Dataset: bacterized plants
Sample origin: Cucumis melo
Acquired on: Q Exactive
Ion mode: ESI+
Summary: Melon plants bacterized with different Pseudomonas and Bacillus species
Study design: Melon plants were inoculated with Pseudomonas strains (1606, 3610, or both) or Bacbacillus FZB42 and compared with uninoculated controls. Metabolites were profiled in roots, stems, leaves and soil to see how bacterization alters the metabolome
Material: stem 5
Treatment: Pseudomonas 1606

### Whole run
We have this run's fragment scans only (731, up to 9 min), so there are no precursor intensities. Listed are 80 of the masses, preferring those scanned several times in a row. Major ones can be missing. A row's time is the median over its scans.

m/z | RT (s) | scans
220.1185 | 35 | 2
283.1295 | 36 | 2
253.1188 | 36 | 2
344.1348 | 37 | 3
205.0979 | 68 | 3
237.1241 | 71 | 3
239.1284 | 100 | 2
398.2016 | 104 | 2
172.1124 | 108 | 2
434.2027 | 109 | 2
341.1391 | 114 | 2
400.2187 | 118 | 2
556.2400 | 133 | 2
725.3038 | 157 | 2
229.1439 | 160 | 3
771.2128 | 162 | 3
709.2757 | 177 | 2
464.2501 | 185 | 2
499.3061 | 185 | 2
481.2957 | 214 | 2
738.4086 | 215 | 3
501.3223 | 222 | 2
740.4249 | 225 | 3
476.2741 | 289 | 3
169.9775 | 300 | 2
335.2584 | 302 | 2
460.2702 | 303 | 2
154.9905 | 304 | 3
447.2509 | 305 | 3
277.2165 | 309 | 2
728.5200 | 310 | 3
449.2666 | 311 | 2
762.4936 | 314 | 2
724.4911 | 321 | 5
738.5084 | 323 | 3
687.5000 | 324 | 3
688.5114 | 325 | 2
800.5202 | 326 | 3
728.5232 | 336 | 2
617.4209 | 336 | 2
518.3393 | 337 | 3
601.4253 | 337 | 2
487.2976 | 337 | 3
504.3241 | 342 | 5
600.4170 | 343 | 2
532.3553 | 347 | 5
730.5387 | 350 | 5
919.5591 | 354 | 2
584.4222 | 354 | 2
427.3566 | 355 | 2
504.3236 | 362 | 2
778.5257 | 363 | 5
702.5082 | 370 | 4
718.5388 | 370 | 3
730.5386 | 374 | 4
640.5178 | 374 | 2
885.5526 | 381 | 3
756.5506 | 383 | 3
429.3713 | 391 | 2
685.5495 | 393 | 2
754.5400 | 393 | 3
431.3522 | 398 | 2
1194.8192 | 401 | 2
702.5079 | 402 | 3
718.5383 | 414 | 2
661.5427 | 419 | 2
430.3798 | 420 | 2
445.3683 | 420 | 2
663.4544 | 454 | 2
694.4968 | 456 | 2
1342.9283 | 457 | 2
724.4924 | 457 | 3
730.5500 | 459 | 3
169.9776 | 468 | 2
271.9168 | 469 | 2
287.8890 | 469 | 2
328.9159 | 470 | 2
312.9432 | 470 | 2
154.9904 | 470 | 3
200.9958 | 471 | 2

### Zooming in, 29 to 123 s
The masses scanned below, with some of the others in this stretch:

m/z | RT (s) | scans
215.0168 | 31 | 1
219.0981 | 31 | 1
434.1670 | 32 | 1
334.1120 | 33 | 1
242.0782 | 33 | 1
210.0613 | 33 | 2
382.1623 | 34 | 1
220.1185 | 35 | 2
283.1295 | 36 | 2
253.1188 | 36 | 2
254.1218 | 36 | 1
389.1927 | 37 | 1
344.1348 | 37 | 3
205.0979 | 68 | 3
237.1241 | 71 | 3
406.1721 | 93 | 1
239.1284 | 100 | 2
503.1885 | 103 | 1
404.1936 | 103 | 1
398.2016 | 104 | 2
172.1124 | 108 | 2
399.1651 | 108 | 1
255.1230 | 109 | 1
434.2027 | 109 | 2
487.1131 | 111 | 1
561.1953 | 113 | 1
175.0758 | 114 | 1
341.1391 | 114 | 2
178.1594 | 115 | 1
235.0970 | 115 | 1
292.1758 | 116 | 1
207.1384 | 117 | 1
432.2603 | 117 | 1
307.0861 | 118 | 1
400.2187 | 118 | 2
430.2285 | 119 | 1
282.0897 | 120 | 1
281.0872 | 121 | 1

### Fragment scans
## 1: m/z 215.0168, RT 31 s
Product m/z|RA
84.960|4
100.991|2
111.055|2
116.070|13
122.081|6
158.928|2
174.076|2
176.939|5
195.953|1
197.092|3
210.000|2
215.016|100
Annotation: Reads as inorganic or metal-containing ion. This scan alone may not settle the call.

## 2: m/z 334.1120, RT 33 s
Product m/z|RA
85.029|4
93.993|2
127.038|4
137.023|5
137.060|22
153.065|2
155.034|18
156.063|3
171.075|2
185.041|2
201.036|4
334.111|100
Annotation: Low-mass fragments fit 155.034 C7H7O4+, 85.029 C4H5O2+.

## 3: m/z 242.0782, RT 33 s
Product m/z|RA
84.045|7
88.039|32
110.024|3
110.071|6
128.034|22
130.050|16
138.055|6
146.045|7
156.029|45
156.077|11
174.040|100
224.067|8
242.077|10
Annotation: Fragments: 174.040 C6H8NO5+, 156.029 C6H6NO4+. Likely formula C9H11N3O5 ([M+H]+, ion C9H12N3O5+).

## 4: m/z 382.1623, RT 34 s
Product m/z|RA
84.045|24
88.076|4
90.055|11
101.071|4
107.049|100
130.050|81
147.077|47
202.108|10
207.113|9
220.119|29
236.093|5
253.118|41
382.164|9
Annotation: Tentative composition C17H24N3O7+.

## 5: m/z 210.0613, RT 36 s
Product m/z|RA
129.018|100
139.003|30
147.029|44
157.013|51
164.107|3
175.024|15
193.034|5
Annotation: Neutral formula C6H8O7 ([M+NH4]+); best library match Citric acid, SMILES O=C(O)CC(O)(CC(=O)O)C(=O)O.

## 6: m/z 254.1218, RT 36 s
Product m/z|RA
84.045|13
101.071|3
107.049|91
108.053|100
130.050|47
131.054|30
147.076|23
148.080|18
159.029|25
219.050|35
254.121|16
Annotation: Likely formula C12H16N2O4 ([M+H]+, ion C12H17N2O4+). What was isolated is the M+1 isotope of that ion.

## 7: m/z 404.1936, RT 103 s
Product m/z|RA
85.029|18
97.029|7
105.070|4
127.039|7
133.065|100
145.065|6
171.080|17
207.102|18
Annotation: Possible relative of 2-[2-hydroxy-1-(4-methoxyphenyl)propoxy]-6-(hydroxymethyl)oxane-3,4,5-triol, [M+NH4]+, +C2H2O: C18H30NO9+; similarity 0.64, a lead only. Candidate ion formulas, none certain: C18H30NO9+ 0.11. Low-mass fragments fit 127.039 C6H7O3+, 97.029 C5H5O2+, 85.029 C4H5O2+.

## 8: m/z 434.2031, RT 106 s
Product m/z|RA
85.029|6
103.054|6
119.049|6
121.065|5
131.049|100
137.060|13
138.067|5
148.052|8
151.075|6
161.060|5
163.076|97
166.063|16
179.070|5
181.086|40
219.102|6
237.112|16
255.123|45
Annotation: Tentatively COc1cc(C=CCO)ccc1OC(CO)COC1OC(CO)C(O)C(O)C1O or a related isomer (C19H28O10, [M+NH4]+).
Chance of each structure for C19H28O10 [M+NH4]+: COc1cc(C=CCO)ccc1OC(CO)COC1OC(CO)C(O)C(O)C1O (0.28); COc1cc(C=CCOC(CO)COC2OC(CO)C(O)C(O)C2O)ccc1O (0.13); something else (0.59)

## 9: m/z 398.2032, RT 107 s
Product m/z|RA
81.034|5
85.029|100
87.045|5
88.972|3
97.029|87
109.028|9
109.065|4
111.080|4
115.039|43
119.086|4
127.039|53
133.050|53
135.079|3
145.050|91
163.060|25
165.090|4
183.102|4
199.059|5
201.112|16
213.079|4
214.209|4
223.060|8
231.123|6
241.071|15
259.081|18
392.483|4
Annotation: Tentatively C=C(C)CCOC1OC(COC2OCC(O)C(O)C2O)C(O)C(O)C1O or a related isomer (C16H28O10, [M+NH4]+).
Chance of each structure for C16H28O10 [M+NH4]+: C=C(C)CCOC1OC(COC2OCC(O)C(O)C2O)C(O)C(O)C1O (0.08); C=C(C)CCOC1OC(COC2OC(CO)C(O)C2O)C(O)C(O)C1O (0.05); CCC=CCOC1OC(COC2OCC(O)C(O)C2O)C(O)C(O)C1O (0.05); something else (0.82)

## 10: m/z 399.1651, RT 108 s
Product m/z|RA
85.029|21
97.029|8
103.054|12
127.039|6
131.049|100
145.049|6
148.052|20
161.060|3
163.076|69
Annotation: Comes out with scan 8, and together they fit one molecule, C19H28O10, as [M+NH4]+ there and [M+H-H2O]+ here. Tentatively COc1cc(C=CCO)ccc1OC(CO)COC1OC(CO)C(O)C(O)C1O or a related isomer (C19H28O10, [M+H-H2O]+).
Chance of each structure for C19H28O10 [M+H-H2O]+: COc1cc(C=CCO)ccc1OC(CO)COC1OC(CO)C(O)C(O)C1O (0.14); COc1cc(C=CCOC(CO)COC2OC(CO)C(O)C(O)C2O)ccc1O (0.04); something else (0.82)

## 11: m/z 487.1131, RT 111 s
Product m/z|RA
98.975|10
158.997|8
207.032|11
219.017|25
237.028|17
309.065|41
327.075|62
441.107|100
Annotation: Reads as metal adduct ion.

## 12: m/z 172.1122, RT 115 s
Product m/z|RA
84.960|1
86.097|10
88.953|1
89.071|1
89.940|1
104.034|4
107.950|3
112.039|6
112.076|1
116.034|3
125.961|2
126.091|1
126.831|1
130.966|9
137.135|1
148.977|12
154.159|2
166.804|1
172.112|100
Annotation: Reads as inorganic or metal-containing ion. This scan alone may not settle the call.

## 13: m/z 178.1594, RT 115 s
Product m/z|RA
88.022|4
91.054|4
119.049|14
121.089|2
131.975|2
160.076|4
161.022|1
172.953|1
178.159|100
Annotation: Tentative composition C12H20N+.

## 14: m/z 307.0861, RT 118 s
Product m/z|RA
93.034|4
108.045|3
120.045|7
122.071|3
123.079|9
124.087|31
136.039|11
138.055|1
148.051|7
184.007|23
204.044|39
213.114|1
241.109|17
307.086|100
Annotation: Likely Cc1cc(C)nc(NS(=O)(=O)c2ccc(NC=O)cc2)n1 (C13H14N4O3S, [M+H]+).
Chance of each structure for C13H14N4O3S [M+H]+: Cc1cc(C)nc(NS(=O)(=O)c2ccc(NC=O)cc2)n1 (0.73); something else (0.27)

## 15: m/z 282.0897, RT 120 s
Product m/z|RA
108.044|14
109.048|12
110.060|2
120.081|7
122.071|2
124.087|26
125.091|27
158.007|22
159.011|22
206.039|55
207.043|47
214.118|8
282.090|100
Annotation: Low-mass fragments fit 124.087 C6H10N3+, 120.081 C8H10N+, 108.044 C6H6NO+.

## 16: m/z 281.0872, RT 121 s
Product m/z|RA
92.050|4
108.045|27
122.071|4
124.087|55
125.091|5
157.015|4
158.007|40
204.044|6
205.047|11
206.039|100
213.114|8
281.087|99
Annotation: Low-mass fragments fit 124.087 C6H10N3+, 108.045 C6H6NO+.

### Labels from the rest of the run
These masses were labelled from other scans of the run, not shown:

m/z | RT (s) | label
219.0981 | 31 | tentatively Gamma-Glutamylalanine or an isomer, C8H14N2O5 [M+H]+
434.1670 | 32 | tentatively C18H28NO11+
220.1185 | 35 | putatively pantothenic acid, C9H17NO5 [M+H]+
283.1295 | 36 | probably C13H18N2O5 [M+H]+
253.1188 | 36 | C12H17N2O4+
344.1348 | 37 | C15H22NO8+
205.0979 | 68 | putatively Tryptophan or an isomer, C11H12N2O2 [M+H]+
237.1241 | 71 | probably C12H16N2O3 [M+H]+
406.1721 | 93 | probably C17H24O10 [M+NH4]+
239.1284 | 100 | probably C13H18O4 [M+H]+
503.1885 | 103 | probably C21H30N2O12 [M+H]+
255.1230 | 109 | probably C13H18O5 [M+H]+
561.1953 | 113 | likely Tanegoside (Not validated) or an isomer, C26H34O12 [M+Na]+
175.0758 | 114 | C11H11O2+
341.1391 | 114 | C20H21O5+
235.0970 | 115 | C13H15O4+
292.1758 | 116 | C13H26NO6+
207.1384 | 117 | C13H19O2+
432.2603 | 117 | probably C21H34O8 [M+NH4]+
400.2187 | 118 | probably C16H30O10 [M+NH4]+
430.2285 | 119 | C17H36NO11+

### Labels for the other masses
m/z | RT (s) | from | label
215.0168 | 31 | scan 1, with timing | probably [M+Na]+ of the molecule that gives 210.0613 (putatively Citric acid)
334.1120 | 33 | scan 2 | unassigned
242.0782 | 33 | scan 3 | probably C9H11N3O5 [M+H]+
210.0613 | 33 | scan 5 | putatively Citric acid, C6H8O7 [M+NH4]+
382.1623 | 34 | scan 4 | tentatively C17H24N3O7+
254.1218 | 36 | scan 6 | perhaps an isotope peak of C12H17N2O4+
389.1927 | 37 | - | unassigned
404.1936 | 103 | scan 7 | unassigned
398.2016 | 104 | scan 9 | tentatively C=C(C)CCOC1OC(COC2OCC(O)C(O)C2O)C(O)C(O)C1O or an isomer, C16H28O10 [M+NH4]+
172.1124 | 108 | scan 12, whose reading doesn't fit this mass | unassigned
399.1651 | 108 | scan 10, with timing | probably [M+H-H2O]+ of the molecule that gives 434.2027 (tentatively COc1cc(C=CCO)ccc1OC(CO)COC1OC(CO)C(O)C(O)C1O or an isomer)
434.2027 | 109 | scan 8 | tentatively COc1cc(C=CCO)ccc1OC(CO)COC1OC(CO)C(O)C(O)C1O or an isomer, C19H28O10 [M+NH4]+
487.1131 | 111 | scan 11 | probably a metal adduct ion
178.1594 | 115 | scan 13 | tentatively C12H20N+
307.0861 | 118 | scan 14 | likely Cc1cc(C)nc(NS(=O)(=O)c2ccc(NC=O)cc2)n1, C13H14N4O3S [M+H]+
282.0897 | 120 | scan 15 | unassigned
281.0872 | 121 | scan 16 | unassigned

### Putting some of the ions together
- At 33 s, 2 masses probably come from one molecule, putatively Citric acid (C6H8O7): 210.0613 [M+NH4]+ and 215.0168 [M+Na]+.
- At 109 s, 2 masses probably come from one molecule, tentatively COc1cc(C=CCO)ccc1OC(CO)COC1OC(CO)C(O)C(O)C1O or an isomer (C19H28O10): 434.2027 [M+NH4]+ and 399.1651 [M+H-H2O]+.